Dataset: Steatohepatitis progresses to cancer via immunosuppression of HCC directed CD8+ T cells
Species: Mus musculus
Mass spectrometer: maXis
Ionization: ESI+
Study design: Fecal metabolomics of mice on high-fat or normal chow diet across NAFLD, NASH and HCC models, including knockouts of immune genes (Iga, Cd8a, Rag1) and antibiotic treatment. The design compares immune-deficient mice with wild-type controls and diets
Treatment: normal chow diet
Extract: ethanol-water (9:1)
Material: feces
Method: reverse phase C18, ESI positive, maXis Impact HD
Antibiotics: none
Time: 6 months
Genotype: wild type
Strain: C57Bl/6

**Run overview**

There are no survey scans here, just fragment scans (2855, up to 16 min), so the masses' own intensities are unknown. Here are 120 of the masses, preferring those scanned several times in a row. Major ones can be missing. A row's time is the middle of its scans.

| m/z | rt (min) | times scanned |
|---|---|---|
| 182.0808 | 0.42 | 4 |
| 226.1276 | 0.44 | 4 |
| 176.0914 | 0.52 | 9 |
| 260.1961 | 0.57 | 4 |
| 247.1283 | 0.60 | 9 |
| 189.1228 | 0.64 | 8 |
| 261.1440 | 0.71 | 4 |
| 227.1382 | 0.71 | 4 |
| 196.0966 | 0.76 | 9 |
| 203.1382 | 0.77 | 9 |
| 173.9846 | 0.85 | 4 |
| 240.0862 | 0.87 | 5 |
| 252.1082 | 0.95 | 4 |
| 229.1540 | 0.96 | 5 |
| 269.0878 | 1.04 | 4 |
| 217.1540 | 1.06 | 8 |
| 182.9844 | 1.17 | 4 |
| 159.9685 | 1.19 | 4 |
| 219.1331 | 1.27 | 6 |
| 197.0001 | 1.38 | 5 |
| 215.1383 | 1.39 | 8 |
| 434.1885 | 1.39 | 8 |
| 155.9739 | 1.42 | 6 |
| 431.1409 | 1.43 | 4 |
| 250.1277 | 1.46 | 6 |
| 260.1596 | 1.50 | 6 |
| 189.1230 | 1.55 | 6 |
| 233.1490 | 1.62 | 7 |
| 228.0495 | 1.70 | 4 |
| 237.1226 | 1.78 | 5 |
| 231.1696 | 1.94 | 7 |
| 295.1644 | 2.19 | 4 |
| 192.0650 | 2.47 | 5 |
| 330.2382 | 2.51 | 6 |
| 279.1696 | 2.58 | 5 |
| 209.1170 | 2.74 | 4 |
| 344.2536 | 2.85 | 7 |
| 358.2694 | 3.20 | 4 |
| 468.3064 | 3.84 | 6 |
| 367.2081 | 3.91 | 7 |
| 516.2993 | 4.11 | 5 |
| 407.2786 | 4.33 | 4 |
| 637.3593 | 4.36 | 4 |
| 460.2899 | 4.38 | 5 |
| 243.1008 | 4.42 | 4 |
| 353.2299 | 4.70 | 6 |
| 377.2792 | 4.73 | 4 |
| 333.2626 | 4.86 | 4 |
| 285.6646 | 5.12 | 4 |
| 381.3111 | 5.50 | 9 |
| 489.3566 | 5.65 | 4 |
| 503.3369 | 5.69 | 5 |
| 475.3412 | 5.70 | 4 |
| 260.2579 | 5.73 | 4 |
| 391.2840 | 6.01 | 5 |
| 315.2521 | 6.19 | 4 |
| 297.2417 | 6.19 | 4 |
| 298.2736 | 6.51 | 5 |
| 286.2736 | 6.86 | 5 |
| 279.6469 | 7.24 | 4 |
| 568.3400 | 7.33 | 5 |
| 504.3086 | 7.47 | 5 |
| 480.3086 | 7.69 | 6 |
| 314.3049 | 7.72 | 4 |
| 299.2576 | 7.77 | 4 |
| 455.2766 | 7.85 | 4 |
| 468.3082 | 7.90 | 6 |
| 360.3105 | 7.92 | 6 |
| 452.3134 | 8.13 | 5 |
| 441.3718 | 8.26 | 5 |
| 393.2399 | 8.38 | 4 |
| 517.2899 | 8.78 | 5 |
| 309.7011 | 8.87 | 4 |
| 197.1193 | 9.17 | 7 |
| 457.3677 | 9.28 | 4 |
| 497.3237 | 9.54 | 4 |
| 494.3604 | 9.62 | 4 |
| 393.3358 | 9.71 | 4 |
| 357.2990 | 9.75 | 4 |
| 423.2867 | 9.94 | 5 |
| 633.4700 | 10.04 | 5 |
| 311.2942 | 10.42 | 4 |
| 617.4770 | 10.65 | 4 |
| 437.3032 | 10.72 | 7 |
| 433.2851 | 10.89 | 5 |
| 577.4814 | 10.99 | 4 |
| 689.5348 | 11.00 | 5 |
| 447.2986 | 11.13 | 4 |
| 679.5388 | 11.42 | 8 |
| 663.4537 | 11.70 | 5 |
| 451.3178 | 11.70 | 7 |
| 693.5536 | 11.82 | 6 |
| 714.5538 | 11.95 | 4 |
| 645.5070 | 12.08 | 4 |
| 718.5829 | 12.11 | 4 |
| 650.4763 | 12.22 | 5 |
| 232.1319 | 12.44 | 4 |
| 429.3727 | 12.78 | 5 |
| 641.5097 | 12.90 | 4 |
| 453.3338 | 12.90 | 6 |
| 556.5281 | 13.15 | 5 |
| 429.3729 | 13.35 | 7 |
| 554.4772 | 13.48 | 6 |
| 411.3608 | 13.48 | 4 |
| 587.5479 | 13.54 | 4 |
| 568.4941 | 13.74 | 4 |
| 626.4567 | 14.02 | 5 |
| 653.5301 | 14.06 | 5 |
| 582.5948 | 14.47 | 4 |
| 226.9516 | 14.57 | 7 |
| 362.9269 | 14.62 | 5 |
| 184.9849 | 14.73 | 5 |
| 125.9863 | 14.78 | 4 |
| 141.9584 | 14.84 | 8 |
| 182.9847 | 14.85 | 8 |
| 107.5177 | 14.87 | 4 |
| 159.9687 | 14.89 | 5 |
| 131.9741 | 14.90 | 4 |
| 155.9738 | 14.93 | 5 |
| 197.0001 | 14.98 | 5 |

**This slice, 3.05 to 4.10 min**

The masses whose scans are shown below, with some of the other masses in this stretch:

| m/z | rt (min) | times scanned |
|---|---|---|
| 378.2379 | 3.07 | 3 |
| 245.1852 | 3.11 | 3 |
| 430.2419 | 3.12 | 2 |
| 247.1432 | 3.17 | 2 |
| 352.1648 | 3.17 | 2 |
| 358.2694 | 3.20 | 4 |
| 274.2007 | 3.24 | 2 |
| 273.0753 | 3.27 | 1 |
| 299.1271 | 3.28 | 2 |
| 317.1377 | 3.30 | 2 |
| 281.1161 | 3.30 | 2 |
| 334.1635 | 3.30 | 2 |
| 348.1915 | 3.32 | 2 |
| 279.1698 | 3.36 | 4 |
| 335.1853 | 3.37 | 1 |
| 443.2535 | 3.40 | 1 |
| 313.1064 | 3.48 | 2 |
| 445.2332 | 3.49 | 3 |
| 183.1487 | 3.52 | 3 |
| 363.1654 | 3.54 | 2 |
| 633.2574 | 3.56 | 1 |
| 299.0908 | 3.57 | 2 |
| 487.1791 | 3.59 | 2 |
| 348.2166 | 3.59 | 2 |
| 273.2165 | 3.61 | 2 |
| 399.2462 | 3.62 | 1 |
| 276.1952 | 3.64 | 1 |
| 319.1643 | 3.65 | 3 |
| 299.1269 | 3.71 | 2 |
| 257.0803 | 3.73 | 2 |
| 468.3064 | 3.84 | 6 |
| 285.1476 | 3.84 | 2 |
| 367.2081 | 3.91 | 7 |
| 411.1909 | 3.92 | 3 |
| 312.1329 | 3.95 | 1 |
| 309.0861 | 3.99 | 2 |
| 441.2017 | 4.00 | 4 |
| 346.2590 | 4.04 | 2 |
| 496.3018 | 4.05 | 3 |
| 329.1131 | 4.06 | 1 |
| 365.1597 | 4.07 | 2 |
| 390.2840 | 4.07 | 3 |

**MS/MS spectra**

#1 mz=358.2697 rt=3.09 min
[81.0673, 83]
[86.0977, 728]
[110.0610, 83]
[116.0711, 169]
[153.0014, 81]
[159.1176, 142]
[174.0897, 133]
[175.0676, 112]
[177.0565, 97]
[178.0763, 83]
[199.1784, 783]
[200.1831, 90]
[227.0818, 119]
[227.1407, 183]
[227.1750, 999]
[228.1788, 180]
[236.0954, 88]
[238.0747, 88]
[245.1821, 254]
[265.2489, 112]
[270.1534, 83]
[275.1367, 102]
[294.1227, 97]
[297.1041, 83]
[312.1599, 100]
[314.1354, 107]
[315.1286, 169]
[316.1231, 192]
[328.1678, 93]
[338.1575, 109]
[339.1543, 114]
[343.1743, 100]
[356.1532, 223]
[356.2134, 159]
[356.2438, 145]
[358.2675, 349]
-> Composition C18H36N3O4+; not identified further.

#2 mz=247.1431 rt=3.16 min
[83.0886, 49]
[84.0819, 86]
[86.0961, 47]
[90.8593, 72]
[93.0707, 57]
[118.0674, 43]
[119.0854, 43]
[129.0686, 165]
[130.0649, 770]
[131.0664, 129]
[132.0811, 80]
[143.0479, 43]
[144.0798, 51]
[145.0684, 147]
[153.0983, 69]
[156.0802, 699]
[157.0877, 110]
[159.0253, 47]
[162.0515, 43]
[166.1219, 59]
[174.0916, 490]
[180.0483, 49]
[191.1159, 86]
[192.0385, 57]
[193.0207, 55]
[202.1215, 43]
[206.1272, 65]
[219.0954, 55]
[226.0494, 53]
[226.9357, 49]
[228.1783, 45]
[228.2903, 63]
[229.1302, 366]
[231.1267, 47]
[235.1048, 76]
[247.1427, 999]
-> Best ion formula, uncertain: C14H19N2O2+. A better scan would help confirm this. Estimated probability 0.65.
Peaks:
- 86.0961 C5H12N+
- 93.0707 C7H9+
- 119.0854 C9H11+
- 130.0649 C9H8N+
- 132.0811 C9H10N+
- 144.0798 C10H10N+
- 156.0802 C11H10N+
- 157.0877 C11H11N+•
- 166.1219 C10H16NO+
- 174.0916 C11H12NO+
- 202.1215 C13H16NO+
- 247.1427 C14H19N2O2+ precursor

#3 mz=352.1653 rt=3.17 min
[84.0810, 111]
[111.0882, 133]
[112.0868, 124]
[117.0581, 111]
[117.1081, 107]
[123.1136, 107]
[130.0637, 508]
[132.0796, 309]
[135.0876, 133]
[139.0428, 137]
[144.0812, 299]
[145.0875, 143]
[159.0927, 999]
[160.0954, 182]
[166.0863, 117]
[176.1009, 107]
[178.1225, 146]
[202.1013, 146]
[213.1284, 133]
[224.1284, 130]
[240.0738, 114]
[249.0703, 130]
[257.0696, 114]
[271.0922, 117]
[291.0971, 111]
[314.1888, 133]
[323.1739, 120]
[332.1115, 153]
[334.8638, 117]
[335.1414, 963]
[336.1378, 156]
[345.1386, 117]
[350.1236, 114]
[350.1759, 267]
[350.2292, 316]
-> Small ions: 144.0812 C10H10N+, 84.0810 C5H10N+.

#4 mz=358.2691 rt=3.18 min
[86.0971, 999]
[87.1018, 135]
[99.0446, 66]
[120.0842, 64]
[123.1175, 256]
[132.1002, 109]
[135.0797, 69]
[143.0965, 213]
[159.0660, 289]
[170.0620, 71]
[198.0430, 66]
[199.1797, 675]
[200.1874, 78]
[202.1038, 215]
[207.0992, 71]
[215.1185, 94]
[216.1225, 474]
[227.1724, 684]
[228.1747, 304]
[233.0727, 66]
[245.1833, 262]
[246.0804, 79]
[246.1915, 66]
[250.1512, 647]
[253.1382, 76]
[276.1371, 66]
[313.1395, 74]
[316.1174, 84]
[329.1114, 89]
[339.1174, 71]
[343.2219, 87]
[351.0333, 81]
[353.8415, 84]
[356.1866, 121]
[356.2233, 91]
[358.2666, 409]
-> Best ion formula, uncertain: C18H36N3O4+. A better scan would help confirm this. Estimated probability 0.84.
Candidates for C18H35N3O4 [M+H]+, with the chance of each:
- Leu-leu-leu, CC(C)CC(N)C(=O)NC(CC(C)C)C(=O)NC(CC(C)C)C(=O)O (14%)
- Ile-Ile-Ile, CCC(C)C(N)C(=O)NC(C(=O)NC(C(=O)O)C(C)CC)C(C)CC (7%)
- Leu-Ile-Leu, CCC(C)C(NC(=O)C(N)CC(C)C)C(=O)NC(CC(C)C)C(=O)O (5%)
- Ile-Leu-Leu, CCC(C)C(N)C(=O)NC(CC(C)C)C(=O)NC(CC(C)C)C(=O)O (5%)
- Leu-Ile-Ile, CCC(C)C(NC(=O)C(NC(=O)C(N)CC(C)C)C(C)CC)C(=O)O (4%)
- not listed (65%)
Peaks:
- 86.0971 C5H12N+
- 99.0446 C5H7O2+
- 123.1175 C9H15+
- 135.0797 C9H11O+
- 159.0660 C7H11O4+
- 199.1797 C11H23N2O+
- 216.1225 C10H18NO4+
- 358.2666 C18H36N3O4+ precursor

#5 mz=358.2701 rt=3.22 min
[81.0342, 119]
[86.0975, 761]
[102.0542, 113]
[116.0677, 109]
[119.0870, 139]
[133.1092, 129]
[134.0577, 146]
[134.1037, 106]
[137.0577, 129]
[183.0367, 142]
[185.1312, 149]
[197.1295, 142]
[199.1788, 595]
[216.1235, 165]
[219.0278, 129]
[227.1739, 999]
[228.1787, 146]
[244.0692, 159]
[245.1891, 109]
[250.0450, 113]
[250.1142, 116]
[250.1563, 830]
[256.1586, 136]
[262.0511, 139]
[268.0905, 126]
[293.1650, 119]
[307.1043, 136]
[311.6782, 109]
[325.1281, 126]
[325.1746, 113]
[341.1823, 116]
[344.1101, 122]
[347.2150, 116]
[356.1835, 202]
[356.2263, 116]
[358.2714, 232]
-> Composition C18H36N3O4+; not identified further. A better scan would help confirm this.

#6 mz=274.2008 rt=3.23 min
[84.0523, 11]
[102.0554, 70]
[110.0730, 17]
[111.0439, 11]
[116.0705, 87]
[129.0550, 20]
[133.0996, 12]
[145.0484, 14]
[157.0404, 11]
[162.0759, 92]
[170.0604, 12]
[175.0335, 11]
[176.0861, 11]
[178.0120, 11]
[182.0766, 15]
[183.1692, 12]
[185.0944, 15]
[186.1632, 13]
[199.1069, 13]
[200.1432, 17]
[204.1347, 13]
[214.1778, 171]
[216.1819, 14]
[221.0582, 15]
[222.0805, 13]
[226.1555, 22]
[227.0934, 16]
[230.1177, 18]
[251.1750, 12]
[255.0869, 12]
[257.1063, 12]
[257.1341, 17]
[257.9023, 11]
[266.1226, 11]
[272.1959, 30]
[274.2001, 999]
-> C14H28NO4+; most likely C14H27NO4 as [M+H]+. No structure assigned. Estimated probability 0.83. Class: Carboxylic acids and derivatives.
Candidates for C14H27NO4 [M+H]+, with the chance of each:
- 3-[2-carboxyethyl(2-ethylhexyl)amino]propanoic acid, CCCCC(CC)CN(CCC(=O)O)CCC(=O)O (38%)
- 3-[2-carboxyethyl(octyl)amino]propanoic acid, CCCCCCCCN(CCC(=O)O)CCC(=O)O (15%)
- not listed (47%)
Peaks:
- 102.0554 C4H8NO2+
- 111.0439 C6H7O2+
- 116.0705 C5H10NO2+
- 129.0550 C6H9O3+
- 145.0484 C6H9O4+
- 162.0759 C6H12NO4+

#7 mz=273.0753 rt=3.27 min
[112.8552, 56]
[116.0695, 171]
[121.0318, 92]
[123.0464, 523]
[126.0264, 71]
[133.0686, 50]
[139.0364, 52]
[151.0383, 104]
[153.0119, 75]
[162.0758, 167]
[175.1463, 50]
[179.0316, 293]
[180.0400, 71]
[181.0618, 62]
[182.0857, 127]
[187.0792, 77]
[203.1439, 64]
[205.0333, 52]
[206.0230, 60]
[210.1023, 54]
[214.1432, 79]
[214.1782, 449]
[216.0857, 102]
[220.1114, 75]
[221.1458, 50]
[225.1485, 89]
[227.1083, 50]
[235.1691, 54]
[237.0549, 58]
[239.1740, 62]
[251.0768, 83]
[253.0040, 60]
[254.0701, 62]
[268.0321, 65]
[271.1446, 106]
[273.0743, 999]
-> Best ion formula, uncertain: C15H13O5+. Some main peaks are unassigned, so the spectrum may be mixed.

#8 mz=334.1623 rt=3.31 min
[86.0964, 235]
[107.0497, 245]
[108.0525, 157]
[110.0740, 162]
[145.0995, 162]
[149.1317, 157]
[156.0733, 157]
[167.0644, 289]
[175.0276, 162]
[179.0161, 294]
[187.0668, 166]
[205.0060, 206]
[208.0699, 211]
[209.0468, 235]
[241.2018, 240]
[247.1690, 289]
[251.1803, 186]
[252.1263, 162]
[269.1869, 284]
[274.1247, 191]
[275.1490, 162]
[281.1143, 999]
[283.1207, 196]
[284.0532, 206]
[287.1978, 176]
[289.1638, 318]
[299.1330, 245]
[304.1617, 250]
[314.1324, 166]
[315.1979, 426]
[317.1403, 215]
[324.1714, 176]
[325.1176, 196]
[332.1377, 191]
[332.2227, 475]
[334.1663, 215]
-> Best ion formula, uncertain: C18H24NO5+. A better scan would help confirm this. Some main peaks are unassigned, so the spectrum may be mixed.

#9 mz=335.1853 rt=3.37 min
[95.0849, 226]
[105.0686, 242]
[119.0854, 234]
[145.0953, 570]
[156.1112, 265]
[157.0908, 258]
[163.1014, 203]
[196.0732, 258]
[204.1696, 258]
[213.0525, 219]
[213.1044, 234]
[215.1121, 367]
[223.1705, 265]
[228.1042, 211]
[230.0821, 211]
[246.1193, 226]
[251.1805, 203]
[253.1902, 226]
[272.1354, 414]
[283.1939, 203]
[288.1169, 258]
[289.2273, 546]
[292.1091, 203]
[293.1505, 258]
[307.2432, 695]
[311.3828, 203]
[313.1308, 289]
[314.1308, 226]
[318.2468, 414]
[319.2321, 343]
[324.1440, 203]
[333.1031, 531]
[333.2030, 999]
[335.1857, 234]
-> Small ions: 119.0854 C9H11+, 95.0849 C7H11+.

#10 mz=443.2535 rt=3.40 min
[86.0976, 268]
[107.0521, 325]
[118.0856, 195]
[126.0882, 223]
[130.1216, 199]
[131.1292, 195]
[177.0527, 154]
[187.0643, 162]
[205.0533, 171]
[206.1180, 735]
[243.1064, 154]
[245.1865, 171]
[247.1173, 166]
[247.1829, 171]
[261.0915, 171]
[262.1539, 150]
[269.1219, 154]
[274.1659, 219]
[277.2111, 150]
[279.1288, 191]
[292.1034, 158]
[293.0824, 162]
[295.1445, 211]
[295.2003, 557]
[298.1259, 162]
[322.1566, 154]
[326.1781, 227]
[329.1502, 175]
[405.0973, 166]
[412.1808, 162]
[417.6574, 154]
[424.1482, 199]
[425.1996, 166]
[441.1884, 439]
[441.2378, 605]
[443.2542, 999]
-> Small ions: 131.1292 C5H15N4+, 118.0856 C5H12NO2+.

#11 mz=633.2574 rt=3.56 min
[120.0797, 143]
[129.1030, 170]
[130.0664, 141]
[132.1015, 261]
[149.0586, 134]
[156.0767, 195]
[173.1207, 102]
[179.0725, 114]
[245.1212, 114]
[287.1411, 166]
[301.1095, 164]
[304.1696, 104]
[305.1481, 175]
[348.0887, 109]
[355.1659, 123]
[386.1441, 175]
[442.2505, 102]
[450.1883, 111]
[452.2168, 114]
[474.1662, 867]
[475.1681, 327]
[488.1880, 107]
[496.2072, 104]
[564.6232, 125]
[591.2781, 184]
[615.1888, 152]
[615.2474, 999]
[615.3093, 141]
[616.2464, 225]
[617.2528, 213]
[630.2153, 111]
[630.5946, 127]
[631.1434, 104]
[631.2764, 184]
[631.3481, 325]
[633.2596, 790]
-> Neutral losses: H2O to 615.2474. Small ions: 129.1030 C6H13N2O+.

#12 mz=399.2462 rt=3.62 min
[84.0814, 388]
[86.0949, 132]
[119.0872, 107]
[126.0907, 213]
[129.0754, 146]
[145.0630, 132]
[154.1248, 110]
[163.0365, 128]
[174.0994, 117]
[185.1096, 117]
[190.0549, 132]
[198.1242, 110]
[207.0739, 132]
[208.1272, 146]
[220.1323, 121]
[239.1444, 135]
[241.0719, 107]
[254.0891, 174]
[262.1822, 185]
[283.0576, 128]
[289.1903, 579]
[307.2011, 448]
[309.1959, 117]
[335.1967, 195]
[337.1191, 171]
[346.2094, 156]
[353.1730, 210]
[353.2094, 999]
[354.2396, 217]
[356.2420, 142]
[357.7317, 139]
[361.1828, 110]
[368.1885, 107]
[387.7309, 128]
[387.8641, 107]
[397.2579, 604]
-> Neutral losses: HNCO to 356.2420. Small ions: 84.0814 C5H10N+.

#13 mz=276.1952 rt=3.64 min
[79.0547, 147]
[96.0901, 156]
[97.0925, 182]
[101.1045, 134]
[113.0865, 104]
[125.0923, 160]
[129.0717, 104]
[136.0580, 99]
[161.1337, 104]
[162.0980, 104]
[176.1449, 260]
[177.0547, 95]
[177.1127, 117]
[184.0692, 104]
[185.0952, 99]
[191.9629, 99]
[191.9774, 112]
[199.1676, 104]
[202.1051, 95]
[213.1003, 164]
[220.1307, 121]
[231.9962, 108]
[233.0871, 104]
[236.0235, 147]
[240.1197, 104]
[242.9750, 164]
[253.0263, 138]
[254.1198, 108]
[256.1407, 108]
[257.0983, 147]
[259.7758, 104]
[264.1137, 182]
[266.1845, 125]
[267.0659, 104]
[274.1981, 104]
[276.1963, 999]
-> Best ion formula, uncertain: C17H26NO2+. Some main peaks are unassigned, so the spectrum may be mixed.

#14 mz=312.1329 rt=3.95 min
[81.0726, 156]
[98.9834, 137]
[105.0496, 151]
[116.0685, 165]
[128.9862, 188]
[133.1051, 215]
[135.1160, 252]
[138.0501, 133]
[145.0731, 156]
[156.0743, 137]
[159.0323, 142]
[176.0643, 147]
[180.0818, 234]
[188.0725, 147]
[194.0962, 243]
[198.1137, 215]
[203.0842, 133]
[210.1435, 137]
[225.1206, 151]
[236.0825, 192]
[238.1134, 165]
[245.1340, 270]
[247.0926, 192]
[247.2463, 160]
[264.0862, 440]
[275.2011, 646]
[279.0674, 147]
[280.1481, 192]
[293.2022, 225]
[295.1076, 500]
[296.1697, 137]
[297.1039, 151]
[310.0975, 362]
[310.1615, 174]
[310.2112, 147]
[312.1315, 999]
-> Neutral losses: NH3 to 295.1076. Small ions: 135.1160 C10H15+.

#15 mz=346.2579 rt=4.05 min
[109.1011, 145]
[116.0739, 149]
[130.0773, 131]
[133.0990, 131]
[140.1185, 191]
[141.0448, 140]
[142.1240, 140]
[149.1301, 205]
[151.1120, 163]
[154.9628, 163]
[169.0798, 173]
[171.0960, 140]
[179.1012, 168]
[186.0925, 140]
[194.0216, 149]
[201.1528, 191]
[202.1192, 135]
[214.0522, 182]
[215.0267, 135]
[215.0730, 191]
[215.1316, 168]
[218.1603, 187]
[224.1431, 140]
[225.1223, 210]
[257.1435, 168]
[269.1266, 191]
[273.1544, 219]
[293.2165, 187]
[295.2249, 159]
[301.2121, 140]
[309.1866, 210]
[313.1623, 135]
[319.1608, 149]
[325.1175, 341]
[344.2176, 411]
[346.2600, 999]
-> Best ion formula, uncertain: C18H36NO5+. A better scan would help confirm this. Some main peaks are unassigned, so the spectrum may be mixed.

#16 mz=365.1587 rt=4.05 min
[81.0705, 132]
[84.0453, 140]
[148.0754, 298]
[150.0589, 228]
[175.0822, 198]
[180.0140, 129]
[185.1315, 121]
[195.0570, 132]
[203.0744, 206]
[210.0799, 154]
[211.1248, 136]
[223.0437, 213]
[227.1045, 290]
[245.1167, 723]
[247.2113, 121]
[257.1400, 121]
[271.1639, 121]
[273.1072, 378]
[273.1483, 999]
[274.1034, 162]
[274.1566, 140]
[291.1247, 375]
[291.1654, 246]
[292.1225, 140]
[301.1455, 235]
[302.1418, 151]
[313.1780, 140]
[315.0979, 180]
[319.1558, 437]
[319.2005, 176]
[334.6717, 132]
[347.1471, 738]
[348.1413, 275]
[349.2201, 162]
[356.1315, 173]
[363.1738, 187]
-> Composition C19H25O7+; not identified further.

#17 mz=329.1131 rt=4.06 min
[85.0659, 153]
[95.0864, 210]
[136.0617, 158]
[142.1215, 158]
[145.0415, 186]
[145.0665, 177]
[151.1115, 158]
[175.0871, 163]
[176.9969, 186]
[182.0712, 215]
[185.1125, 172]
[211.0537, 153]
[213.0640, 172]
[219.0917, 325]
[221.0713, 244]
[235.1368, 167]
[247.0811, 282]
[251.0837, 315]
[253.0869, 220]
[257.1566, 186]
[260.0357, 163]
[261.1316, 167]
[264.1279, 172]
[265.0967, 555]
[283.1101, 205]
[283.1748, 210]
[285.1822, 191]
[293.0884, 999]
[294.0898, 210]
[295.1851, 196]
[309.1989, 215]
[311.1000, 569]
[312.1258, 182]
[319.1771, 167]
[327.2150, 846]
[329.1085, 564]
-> Neutral losses: CH2O2 + H2O to 265.0967. Small ions: 95.0864 C7H11+.

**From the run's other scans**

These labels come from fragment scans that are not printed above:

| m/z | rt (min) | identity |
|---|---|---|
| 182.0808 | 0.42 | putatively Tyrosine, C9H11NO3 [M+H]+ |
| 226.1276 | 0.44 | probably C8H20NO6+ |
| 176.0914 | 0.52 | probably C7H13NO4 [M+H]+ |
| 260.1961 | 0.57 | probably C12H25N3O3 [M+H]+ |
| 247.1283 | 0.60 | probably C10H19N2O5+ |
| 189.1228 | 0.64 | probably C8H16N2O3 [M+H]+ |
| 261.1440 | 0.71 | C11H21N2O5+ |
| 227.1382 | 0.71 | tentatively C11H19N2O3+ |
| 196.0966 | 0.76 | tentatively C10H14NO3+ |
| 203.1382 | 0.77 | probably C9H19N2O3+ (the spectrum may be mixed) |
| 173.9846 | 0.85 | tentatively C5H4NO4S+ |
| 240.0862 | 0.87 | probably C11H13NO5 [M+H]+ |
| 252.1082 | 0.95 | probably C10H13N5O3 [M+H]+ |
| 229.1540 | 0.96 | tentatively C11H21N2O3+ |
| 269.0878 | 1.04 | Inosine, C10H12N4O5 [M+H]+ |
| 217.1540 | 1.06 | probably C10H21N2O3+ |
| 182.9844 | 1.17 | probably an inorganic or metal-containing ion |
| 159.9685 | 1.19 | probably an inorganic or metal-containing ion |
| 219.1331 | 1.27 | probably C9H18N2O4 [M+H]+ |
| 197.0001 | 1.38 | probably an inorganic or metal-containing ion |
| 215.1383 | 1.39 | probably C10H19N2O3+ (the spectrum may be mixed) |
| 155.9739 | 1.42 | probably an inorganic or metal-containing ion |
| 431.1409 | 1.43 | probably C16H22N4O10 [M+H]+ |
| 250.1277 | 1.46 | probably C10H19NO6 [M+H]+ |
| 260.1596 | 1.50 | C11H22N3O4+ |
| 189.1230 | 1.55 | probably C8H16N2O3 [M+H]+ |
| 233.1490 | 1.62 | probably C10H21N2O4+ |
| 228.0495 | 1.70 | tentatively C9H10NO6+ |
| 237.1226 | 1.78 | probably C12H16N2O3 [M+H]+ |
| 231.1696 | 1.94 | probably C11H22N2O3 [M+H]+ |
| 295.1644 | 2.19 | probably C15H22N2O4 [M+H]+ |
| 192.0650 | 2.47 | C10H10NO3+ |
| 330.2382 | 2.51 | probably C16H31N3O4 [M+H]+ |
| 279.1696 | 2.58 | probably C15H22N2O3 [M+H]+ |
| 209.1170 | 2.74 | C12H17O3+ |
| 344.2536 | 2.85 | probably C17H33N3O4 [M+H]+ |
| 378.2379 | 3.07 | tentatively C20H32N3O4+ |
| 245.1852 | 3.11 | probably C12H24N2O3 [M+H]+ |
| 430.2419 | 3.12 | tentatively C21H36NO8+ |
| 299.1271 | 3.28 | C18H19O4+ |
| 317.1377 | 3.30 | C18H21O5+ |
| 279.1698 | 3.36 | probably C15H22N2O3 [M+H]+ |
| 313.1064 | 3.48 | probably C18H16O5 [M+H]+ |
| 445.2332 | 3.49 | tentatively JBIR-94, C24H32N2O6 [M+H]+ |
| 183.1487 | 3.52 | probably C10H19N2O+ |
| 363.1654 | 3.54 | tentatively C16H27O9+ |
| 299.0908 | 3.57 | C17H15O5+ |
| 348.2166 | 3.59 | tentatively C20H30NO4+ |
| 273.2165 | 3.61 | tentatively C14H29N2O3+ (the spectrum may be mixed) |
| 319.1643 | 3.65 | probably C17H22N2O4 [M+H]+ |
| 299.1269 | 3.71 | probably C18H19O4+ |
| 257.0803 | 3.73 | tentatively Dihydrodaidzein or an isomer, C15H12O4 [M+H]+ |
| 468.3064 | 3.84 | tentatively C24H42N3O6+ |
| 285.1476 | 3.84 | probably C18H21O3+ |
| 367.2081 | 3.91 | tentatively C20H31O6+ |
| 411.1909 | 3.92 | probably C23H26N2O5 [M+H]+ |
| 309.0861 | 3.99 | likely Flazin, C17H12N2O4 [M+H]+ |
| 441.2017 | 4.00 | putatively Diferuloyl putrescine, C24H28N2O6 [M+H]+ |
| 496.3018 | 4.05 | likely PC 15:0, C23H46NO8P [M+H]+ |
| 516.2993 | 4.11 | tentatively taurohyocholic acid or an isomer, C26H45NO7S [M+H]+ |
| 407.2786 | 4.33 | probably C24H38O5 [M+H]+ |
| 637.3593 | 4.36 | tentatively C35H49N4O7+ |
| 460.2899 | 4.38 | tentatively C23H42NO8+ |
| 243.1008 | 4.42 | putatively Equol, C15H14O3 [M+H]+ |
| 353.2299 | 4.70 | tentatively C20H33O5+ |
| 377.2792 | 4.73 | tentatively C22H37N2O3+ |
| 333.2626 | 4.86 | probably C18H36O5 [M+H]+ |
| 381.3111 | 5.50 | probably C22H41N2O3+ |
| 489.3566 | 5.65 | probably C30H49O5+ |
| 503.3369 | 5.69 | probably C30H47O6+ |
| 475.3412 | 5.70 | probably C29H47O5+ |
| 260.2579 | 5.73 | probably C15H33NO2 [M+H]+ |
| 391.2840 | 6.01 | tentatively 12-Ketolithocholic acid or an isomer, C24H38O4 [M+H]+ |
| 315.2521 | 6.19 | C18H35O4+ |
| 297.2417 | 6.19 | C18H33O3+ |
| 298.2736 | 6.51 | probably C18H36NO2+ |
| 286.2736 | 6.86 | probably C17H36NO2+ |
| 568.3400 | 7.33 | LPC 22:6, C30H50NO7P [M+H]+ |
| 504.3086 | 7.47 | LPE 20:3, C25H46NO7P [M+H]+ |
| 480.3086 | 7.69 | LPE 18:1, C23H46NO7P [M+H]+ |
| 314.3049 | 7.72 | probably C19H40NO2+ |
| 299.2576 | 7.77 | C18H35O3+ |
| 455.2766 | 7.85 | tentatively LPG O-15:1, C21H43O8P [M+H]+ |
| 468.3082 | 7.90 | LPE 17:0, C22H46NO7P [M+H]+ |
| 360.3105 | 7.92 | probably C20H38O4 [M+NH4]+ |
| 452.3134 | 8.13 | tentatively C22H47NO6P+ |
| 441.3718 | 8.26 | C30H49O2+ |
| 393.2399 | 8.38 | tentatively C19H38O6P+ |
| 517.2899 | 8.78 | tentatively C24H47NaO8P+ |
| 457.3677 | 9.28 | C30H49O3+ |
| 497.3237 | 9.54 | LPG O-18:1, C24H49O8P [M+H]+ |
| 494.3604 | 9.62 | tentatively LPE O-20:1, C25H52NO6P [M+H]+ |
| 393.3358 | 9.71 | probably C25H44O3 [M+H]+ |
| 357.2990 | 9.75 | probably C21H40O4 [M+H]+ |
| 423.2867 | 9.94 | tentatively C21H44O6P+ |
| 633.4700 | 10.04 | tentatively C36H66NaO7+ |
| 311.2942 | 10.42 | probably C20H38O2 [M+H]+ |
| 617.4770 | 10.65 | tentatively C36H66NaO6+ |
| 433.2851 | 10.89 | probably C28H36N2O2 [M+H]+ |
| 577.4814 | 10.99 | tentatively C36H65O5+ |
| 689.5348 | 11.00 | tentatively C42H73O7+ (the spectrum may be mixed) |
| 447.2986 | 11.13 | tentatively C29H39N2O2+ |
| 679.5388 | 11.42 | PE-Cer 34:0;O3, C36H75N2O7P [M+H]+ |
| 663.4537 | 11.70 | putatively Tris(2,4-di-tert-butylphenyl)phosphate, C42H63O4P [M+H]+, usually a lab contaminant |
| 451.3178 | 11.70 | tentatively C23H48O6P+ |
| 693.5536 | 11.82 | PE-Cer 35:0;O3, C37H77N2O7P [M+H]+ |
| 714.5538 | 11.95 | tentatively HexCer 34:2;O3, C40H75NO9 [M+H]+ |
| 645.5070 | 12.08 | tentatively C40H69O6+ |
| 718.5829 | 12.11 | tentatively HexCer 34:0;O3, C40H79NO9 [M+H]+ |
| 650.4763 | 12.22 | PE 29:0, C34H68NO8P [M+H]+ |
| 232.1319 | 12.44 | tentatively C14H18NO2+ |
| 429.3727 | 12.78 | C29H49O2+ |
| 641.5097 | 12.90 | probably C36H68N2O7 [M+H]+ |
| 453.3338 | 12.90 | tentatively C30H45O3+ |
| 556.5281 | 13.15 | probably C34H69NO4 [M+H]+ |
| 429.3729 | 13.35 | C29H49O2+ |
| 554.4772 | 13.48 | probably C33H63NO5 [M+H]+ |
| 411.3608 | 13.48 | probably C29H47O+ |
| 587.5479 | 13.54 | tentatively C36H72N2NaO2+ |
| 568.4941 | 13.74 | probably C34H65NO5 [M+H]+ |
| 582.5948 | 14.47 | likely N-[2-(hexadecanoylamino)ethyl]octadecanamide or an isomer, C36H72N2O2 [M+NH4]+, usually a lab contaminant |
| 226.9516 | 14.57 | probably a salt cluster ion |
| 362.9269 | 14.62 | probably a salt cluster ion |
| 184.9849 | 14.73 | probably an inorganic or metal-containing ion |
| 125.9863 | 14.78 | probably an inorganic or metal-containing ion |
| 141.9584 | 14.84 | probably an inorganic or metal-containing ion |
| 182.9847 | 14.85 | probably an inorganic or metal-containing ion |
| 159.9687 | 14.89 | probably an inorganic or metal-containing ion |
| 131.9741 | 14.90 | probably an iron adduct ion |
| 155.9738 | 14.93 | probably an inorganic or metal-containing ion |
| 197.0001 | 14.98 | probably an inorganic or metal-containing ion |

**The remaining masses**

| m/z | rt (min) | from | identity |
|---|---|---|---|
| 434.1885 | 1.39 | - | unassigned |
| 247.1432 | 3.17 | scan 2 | tentatively C14H19N2O2+ |
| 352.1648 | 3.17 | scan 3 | unassigned |
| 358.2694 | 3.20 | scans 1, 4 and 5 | probably C18H36N3O4+ |
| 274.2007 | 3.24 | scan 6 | probably C14H27NO4 [M+H]+ |
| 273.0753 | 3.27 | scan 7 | tentatively C15H13O5+ (the spectrum may be mixed) |
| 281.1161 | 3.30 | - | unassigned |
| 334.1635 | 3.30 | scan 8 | tentatively C18H24NO5+ (the spectrum may be mixed) |
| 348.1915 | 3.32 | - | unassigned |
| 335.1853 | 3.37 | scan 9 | unassigned |
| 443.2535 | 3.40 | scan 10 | unassigned |
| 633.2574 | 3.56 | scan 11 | unassigned |
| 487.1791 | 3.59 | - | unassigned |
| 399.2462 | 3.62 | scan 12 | unassigned |
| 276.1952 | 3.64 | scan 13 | tentatively C17H26NO2+ (the spectrum may be mixed) |
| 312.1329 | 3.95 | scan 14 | unassigned |
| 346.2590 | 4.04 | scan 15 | tentatively C18H36NO5+ (the spectrum may be mixed) |
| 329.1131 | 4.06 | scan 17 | unassigned |
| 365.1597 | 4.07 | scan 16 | probably C19H25O7+ |
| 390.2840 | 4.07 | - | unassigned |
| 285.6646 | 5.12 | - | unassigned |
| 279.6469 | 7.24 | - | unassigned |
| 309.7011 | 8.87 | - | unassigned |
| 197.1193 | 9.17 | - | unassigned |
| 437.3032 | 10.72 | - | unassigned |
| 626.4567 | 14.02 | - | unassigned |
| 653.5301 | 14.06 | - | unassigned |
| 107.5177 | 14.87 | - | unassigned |